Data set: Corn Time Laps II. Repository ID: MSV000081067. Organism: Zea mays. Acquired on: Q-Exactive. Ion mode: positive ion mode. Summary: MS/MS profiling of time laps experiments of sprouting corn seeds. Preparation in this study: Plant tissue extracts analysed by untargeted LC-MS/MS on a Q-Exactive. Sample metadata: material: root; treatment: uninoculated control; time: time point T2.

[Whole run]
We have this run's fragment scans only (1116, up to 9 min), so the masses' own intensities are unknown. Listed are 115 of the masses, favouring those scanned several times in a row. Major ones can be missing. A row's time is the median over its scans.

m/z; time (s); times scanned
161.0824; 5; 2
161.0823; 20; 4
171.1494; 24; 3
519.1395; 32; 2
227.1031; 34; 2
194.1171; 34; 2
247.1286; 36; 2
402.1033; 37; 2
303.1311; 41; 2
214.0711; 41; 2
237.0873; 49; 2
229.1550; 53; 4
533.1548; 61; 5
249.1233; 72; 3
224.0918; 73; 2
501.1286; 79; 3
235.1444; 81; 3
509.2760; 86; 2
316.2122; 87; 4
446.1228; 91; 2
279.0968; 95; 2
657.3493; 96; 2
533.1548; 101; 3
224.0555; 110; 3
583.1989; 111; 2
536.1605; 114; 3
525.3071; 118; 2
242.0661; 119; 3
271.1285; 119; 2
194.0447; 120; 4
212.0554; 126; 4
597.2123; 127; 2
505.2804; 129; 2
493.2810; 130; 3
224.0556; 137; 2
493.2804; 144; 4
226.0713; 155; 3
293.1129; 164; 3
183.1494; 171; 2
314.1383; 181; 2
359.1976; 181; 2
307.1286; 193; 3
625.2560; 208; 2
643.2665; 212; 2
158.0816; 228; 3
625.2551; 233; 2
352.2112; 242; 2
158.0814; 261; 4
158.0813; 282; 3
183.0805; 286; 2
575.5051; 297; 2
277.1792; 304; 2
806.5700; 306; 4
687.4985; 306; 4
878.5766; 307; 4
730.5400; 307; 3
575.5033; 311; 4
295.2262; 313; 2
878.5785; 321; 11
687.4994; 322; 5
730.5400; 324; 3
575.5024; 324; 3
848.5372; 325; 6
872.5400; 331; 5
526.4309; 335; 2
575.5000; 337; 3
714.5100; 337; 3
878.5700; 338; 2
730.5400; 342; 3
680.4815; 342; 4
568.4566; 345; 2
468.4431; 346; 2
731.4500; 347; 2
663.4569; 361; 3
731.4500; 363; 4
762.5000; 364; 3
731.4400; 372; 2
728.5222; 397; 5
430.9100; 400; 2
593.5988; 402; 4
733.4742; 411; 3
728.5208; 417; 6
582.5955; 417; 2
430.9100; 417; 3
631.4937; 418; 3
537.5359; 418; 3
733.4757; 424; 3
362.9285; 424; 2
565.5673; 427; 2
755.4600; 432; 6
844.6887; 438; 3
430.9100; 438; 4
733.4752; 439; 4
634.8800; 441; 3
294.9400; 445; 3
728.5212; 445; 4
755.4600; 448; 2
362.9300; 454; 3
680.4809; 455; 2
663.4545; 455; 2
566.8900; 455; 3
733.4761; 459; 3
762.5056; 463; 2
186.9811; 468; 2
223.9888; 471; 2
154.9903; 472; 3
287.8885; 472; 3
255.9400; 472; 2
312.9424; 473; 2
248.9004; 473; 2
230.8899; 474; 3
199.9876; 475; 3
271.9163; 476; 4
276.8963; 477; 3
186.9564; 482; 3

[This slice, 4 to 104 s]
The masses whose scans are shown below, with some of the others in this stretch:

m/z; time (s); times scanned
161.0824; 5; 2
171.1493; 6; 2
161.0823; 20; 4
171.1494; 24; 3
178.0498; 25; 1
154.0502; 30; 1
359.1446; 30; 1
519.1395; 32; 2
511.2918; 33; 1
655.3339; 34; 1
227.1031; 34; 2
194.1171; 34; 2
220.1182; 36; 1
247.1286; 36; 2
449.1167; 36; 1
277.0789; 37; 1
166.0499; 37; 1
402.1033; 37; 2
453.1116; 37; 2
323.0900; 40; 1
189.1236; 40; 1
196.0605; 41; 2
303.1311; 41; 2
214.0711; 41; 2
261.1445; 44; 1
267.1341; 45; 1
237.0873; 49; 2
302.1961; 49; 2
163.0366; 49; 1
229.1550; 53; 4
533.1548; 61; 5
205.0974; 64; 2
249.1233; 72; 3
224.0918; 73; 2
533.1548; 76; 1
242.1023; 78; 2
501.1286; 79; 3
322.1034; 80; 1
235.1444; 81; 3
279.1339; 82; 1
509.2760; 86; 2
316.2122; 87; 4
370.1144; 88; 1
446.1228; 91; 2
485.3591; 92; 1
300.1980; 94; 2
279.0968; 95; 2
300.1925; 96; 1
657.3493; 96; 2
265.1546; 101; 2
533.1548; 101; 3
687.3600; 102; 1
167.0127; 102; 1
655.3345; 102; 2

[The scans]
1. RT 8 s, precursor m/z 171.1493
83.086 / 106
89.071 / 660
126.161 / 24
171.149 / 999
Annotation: C9H19N2O+; most likely C9H18N2O as [M+H]+. No structure assigned. Confidence 0.92.
Peak formulas, by exact mass:
  83.086 = C6H11+ (loss of C3H8N2O)
  89.071 = C3H9N2O+ (loss of C6H10)
  171.149 = precursor

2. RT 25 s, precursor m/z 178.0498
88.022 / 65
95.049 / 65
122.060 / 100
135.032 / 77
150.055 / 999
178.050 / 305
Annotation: C9H8NO3+; most likely C9H7NO3 as [M+H]+. No structure assigned. Confidence 0.81.
Peak formulas, by exact mass:
  95.049 = C6H7O+ (loss of C3HNO2)
  122.060 = C7H8NO+ (loss of C2O2)
  150.055 = C8H8NO2+ (loss of CO)
  178.050 = precursor
Possible structures for C9H7NO3 [M+H]+ (probability):
  5-Methoxyisatin, COc1ccc2c(c1)C(=O)C(=O)N2 0.18
  not listed 0.82

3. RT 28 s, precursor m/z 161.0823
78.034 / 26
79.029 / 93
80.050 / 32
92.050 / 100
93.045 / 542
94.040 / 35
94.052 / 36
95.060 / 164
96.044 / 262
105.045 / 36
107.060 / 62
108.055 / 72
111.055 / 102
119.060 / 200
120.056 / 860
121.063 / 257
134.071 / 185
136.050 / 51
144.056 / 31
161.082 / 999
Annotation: Composition C8H9N4+; not identified further. Confidence 1.00.
Peak formulas, by exact mass:
  79.029 = C4H3N2+ (loss of C4H6N2)
  92.050 = C6H6N+ (loss of C2H3N3)
  93.045 = C5H5N2+ (loss of C3H4N2)
  94.040 = C4H4N3+ (loss of C4H5N)
  95.060 = C5H7N2+ (loss of C3H2N2)
  105.045 = C6H5N2+ (loss of C2H4N2)
  107.060 = C6H7N2+ (loss of C2H2N2)
  108.055 = C5H6N3+ (loss of C3H3N)
  119.060 = C7H7N2+ (loss of CH2N2)
  120.056 = C6H6N3+ (loss of C2H3N)
  121.063 = C6H7N3+•
  134.071 = C7H8N3+ (loss of HCN)
  161.082 = precursor

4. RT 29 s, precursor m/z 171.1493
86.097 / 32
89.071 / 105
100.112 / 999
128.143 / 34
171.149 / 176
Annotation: C9H19N2O+; most likely C9H18N2O as [M+H]+. No structure assigned. Confidence 0.93.
Peak formulas, by exact mass:
  89.071 = C3H9N2O+ (loss of C6H10)
  100.112 = C6H14N+ (loss of C3H5NO)
  171.149 = precursor
Possible structures for C9H18N2O [M+H]+ (probability):
  1-Cyclohexyl-3-ethylurea, CCNC(=O)NC1CCCCC1 0.23
  2-amino-N-cyclohexylpropanamide, CC(N)C(=O)NC1CCCCC1 0.07
  not listed 0.70

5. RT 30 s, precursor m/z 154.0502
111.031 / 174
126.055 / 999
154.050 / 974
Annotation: C7H8NO3+; most likely C7H7NO3 as [M+H]+. No structure assigned. Confidence 0.97.
Peak formulas, by exact mass:
  111.031 = C5H5NO2+•
  126.055 = C6H8NO2+ (loss of CO)
  154.050 = precursor

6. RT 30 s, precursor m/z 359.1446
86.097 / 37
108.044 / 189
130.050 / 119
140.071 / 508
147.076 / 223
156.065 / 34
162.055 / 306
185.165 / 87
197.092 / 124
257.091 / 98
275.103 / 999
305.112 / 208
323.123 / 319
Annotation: C15H23N2O8+; most likely C15H22N2O8 as [M+H]+. No structure assigned. Confidence 0.96.
Peak formulas, by exact mass:
  108.044 = C6H6NO+
  130.050 = C5H8NO3+
  140.071 = C7H10NO2+
  147.076 = C5H11N2O3+
  162.055 = C9H8NO2+
  197.092 = C9H13N2O3+
  257.091 = C14H13N2O3+
  275.103 = C14H15N2O4+
  305.112 = C15H17N2O5+ (loss of 3 H2O)
  323.123 = C15H19N2O6+ (loss of 2 H2O)

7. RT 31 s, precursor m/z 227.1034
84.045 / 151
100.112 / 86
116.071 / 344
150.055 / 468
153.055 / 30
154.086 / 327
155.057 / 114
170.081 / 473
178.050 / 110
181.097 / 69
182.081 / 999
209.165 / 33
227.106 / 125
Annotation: Composition C10H15N2O4+; not identified further. Possibly formed in the source. Confidence 1.00.
Peak formulas, by exact mass:
  84.045 = C4H6NO+
  116.071 = C5H10NO2+
  150.055 = C8H8NO2+ (loss of C2H7NO2)
  154.086 = C8H12NO2+ (loss of C2H3NO2)
  155.057 = C7H9NO3+•
  170.081 = C8H12NO3+ (loss of C2H3NO)
  178.050 = C9H8NO3+
  181.097 = C9H13N2O2+ (loss of CH2O2)
  182.081 = C9H12NO3+ (loss of CH3NO)

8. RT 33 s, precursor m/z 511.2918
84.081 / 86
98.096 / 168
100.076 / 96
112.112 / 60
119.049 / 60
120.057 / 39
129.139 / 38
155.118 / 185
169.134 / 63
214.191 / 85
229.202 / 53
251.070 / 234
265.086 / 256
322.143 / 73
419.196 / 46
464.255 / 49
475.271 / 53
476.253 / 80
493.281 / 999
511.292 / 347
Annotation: C28H39N4O5+; most likely C28H38N4O5 as [M+H]+. No structure assigned. Confidence 0.97.
Peak formulas, by exact mass:
  84.081 = C5H10N+
  98.096 = C6H12N+
  100.076 = C5H10NO+
  112.112 = C7H14N+
  119.049 = C8H7O+
  155.118 = C8H15N2O+
  169.134 = C9H17N2O+
  214.191 = C11H24N3O+
  229.202 = C11H25N4O+
  251.070 = C16H11O3+
  265.086 = C17H13O3+
  419.196 = C25H27N2O4+
  464.255 = C27H34N3O4+ (loss of CH5NO)
  475.271 = C28H35N4O3+ (loss of 2 H2O)
  476.253 = C28H34N3O4+ (loss of H2O + NH3)
  493.281 = C28H37N4O4+ (loss of H2O)
  511.292 = precursor

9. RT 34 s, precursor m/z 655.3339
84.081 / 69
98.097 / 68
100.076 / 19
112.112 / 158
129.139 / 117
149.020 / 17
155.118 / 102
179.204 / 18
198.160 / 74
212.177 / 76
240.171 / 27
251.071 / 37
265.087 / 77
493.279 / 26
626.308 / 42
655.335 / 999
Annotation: C34H47N4O9+; most likely C34H46N4O9 as [M+H]+. No structure assigned. Confidence 0.93.
Peak formulas, by exact mass:
  84.081 = C5H10N+
  98.097 = C6H12N+
  100.076 = C5H10NO+
  112.112 = C7H14N+
  129.139 = C7H17N2+
  149.020 = C3H5N2O5+
  155.118 = C8H15N2O+
  198.160 = C10H20N3O+
  212.177 = C11H22N3O+
  240.171 = C12H22N3O2+
  251.071 = C16H11O3+
  265.087 = C17H13O3+
  626.308 = C33H44N3O9+ (loss of CH3N)
  655.335 = precursor

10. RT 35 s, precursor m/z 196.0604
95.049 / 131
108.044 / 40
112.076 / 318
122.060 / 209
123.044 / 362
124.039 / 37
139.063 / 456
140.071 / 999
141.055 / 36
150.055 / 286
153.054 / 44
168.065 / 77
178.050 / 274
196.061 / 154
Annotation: Composition C9H10NO4+; not identified further. Confidence 1.00.
Peak formulas, by exact mass:
  95.049 = C6H7O+
  108.044 = C6H6NO+ (loss of C3H4O3)
  112.076 = C6H10NO+ (loss of C3O3)
  122.060 = C7H8NO+ (loss of C2H2O3)
  123.044 = C7H7O2+ (loss of C2H3NO2)
  139.063 = C7H9NO2+•
  140.071 = C7H10NO2+ (loss of C2O2)
  150.055 = C8H8NO2+ (loss of CH2O2)
  153.054 = C8H9O3+ (loss of HNCO)
  168.065 = C8H10NO3+ (loss of CO)
  178.050 = C9H8NO3+ (loss of H2O)
  196.061 = precursor

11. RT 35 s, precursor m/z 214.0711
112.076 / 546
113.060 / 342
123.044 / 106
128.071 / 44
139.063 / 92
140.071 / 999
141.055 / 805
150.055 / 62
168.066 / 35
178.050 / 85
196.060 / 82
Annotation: C9H12NO5+; most likely C9H11NO5 as [M+H]+. No structure assigned. Confidence 0.89.
Peak formulas, by exact mass:
  112.076 = C6H10NO+
  113.060 = C6H9O2+
  123.044 = C7H7O2+ (loss of C2H5NO3)
  128.071 = C6H10NO2+ (loss of C3H2O3)
  140.071 = C7H10NO2+ (loss of C2H2O3)
  141.055 = C7H9O3+ (loss of C2H3NO2)
  150.055 = C8H8NO2+ (loss of CH2O2 + H2O)
  178.050 = C9H8NO3+ (loss of 2 H2O)
  196.060 = C9H10NO4+ (loss of H2O)

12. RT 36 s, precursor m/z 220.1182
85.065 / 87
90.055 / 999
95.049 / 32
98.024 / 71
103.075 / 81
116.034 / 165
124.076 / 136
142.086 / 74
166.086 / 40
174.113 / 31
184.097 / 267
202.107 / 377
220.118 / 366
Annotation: C9H17NO5, seen as [M+H]+. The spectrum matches pantothenic acid, C(CNC(=O)C(O)C(C)(C)CO)C(=O)O (MSI level 2). Belongs to Organic oxygen compounds / Organooxygen compounds.
Peak formulas, by exact mass:
  85.065 = C5H9O+
  90.055 = C3H8NO2+
  95.049 = C6H7O+
  98.024 = C4H4NO2+
  103.075 = C5H11O2+ (*C(O)C(C)(C)CO)
  116.034 = C4H6NO3+ (*C(=O)NCCC(=O)O)
  124.076 = C7H10NO+
  142.086 = C7H12NO2+ (loss of C2H6O3)
  166.086 = C9H12NO2+ (loss of 3 H2O)
  174.113 = C8H16NO3+ (loss of CH2O2)
  184.097 = C9H14NO3+ (loss of 2 H2O)
  202.107 = C9H16NO4+ (loss of H2O)
  220.118 = precursor

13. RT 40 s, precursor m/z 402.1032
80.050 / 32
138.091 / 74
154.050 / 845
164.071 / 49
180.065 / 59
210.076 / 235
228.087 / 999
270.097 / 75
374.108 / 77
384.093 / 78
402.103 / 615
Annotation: Precursor ion composition C16H20NO11+; no structure assigned.
Peak formulas, by exact mass:
  138.091 = C8H12NO+
  154.050 = C7H8NO3+
  164.071 = C9H10NO2+
  180.065 = C9H10NO3+
  210.076 = C10H12NO4+
  228.087 = C10H14NO5+
  270.097 = C12H16NO6+
  374.108 = C15H20NO10+ (loss of CO)
  384.093 = C16H18NO10+ (loss of H2O)
  402.103 = precursor

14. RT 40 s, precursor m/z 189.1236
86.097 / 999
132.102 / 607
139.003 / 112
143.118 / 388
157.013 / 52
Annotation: C8H17N2O3+; most likely C8H16N2O3 as [M+H]+. No structure assigned. Confidence 0.97. Class: Carboxylic acids and derivatives.
Peak formulas, by exact mass:
  86.097 = C5H12N+
  132.102 = C6H14NO2+ (loss of C2H3NO)
  143.118 = C7H15N2O+ (loss of CH2O2)
Possible structures for C8H16N2O3 [M+H]+ (probability):
  Gly-Ile, CCC(C)C(NC(=O)CN)C(=O)O 0.15
  Gly-Leu, CC(C)CC(NC(=O)CN)C(=O)O 0.12
  not listed 0.73

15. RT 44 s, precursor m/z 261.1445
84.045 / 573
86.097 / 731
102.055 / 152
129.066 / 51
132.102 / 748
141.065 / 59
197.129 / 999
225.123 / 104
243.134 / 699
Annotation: C11H21N2O5+; most likely C11H20N2O5 as [M+H]+. No structure assigned. Confidence 0.98. Class: Carboxylic acids and derivatives.
Peak formulas, by exact mass:
  84.045 = C4H6NO+
  86.097 = C5H12N+
  102.055 = C4H8NO2+
  129.066 = C5H9N2O2+
  132.102 = C6H14NO2+
  141.065 = C6H9N2O2+
  197.129 = C10H17N2O2+ (loss of CH2O2 + H2O)
  225.123 = C11H17N2O3+ (loss of 2 H2O)
  243.134 = C11H19N2O4+ (loss of H2O)
Possible structures for C11H20N2O5 [M+H]+ (probability):
  Glu-Leu, CC(C)CC(NC(=O)C(N)CCC(=O)O)C(=O)O 0.50
  glutamylisoleucine, CCC(C)C(NC(=O)C(N)CCC(=O)O)C(=O)O 0.04
  not listed 0.46

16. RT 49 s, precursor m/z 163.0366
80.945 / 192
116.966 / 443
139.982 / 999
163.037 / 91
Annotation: Tentative composition C7H8NaO3+. Another ion of the same compound would help confirm this. Much of the strong signal is not assigned to this ion.

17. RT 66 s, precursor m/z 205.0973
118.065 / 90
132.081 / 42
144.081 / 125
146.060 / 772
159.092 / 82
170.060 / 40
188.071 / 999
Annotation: Putatively Tryptophan (C11H12N2O2, [M+H]+): NC(Cc1c[nH]c2ccccc12)C(=O)O The isomer O=C(O)CNCc1c[nH]c2ccccc12 fits about as well. (Organoheterocyclic compounds > Indoles and derivatives).
Peak formulas, by exact mass:
  118.065 = C8H8N+ (loss of C3H5NO2)
  132.081 = C9H10N+ (loss of C2H3NO2)
  144.081 = C10H10N+ (loss of CH3NO2)
  146.060 = C9H8NO+ (loss of C2H5NO)
  159.092 = C10H11N2+ (loss of CH2O2)
  170.060 = C11H8NO+ (loss of H2O + NH3)
  188.071 = C11H10NO2+ (loss of NH3)

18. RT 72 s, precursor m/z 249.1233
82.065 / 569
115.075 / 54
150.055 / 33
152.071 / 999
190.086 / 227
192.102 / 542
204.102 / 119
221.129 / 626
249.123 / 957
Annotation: C13H17N2O3+; most likely C13H16N2O3 as [M+H]+. No structure assigned. Confidence 0.76.
Peak formulas, by exact mass:
  82.065 = C5H8N+
  115.075 = C6H11O2+
  152.071 = C8H10NO2+ (loss of C5H7NO)
  190.086 = C11H12NO2+ (loss of C2H5NO)
  192.102 = C11H14NO2+ (loss of C2H3NO)
  204.102 = C12H14NO2+ (loss of CH3NO)
  221.129 = C12H17N2O2+ (loss of CO)
  249.123 = precursor

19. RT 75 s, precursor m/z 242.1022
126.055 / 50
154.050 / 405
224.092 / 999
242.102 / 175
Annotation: C11H16NO5+; most likely C11H15NO5 as [M+H]+. No structure assigned. Confidence 0.89.
Peak formulas, by exact mass:
  126.055 = C6H8NO2+
  154.050 = C7H8NO3+ (loss of C4H8O2)
  224.092 = C11H14NO4+ (loss of H2O)
  242.102 = precursor

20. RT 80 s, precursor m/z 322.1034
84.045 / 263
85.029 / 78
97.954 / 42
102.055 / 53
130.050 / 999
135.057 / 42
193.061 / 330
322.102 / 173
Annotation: Composition C14H16N3O6+; not identified further. Confidence 1.00. Class: Carboxylic acids and derivatives.
Peak formulas, by exact mass:
  84.045 = C4H6NO+
  85.029 = C4H5O2+
  102.055 = C4H8NO2+
  130.050 = C5H8NO3+
  193.061 = C9H9N2O3+
  322.102 = precursor

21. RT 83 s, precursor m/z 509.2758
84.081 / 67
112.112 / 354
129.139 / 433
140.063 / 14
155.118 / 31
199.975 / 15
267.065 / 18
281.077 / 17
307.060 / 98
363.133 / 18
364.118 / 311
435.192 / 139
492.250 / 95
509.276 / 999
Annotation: C28H37N4O5+; most likely C28H36N4O5 as [M+H]+. No structure assigned. Confidence 0.98.
Peak formulas, by exact mass:
  84.081 = C5H10N+
  112.112 = C7H14N+
  129.139 = C7H17N2+
  155.118 = C8H15N2O+
  267.065 = C16H11O4+
  307.060 = C18H11O5+
  363.133 = C21H19N2O4+
  364.118 = C21H18NO5+
  435.192 = C25H27N2O5+ (loss of C3H10N2)
  492.250 = C28H34N3O5+ (loss of NH3)
  509.276 = precursor

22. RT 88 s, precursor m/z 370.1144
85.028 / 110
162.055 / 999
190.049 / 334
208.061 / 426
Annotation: C16H20NO9+; most likely C16H19NO9 as [M+H]+. No structure assigned. Confidence 0.98.
Peak formulas, by exact mass:
  85.028 = C4H5O2+
  162.055 = C9H8NO2+
  190.049 = C10H8NO3+
  208.061 = C10H10NO4+
Possible structures for C16H19NO9 [M+H]+ (probability):
  7-hydroxy-2-oxindole-3-acetic acid beta-glucoside, O=C(O)CC1C(=O)Nc2c(OC3OC(CO)C(O)C(O)C3O)cccc21 0.15
  not listed 0.85

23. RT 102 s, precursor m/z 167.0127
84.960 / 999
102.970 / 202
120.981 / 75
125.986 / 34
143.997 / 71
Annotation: Likely calcium adduct ion: CaC5H7N2O2+. Confidence 0.89.

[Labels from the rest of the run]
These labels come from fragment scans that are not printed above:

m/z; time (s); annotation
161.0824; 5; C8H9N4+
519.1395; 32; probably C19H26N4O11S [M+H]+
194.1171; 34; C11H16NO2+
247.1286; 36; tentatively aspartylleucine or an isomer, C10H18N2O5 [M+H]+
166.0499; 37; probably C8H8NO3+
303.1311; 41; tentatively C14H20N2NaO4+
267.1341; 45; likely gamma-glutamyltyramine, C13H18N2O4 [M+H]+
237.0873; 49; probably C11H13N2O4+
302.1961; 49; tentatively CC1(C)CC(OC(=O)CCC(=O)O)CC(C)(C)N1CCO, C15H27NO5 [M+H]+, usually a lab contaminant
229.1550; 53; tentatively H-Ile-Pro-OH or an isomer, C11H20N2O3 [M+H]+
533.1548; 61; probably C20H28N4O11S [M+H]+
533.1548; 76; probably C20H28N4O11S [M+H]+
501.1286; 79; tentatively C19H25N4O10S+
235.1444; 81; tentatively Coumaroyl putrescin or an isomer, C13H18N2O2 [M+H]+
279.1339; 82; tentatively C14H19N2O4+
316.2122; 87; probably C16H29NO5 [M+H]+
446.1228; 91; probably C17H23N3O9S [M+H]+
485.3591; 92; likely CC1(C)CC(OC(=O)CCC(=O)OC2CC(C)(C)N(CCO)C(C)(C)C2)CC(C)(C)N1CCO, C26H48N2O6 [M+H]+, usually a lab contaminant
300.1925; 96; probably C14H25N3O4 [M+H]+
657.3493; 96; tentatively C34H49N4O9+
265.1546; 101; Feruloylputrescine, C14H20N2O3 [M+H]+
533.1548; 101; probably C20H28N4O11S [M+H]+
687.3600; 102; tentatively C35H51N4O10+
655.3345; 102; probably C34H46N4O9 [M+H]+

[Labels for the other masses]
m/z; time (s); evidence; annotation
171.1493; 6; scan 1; probably C9H18N2O [M+H]+
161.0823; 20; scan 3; C8H9N4+
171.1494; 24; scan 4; probably C9H18N2O [M+H]+
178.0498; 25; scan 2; probably C9H7NO3 [M+H]+
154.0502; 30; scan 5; probably C7H7NO3 [M+H]+
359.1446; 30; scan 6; probably C15H22N2O8 [M+H]+
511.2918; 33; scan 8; probably C28H38N4O5 [M+H]+
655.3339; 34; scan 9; probably C34H46N4O9 [M+H]+
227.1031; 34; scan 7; C10H15N2O4+
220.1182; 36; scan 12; putatively pantothenic acid, C9H17NO5 [M+H]+
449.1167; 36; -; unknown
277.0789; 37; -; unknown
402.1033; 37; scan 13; C16H20NO11+
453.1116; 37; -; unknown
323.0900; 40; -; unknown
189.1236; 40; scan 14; probably C8H16N2O3 [M+H]+
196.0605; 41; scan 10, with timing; probably [M+H-H2O]+ of the molecule that gives 214.0711 (C9H11NO5)
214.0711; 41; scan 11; probably C9H11NO5 [M+H]+
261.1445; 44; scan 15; probably C11H20N2O5 [M+H]+
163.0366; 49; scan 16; tentatively C7H8NaO3+ (the spectrum may be mixed)
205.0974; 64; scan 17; putatively Tryptophan or an isomer, C11H12N2O2 [M+H]+
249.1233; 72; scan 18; probably C13H16N2O3 [M+H]+
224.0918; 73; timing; probably [M+H-H2O]+ of the molecule that gives 242.1023 (C11H15NO5)
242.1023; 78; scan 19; probably C11H15NO5 [M+H]+
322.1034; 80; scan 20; C14H16N3O6+
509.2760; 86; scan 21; probably C28H36N4O5 [M+H]+
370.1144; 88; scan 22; probably C16H19NO9 [M+H]+
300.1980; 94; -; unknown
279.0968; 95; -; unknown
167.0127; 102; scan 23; probably a calcium adduct ion

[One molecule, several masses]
- At 41 s, 2 masses probably come from one molecule, C9H11NO5: 214.0711 [M+H]+ and 196.0605 [M+H-H2O]+.
- At 78 s, 2 masses probably come from one molecule, C11H15NO5: 242.1023 [M+H]+ and 224.0918 [M+H-H2O]+.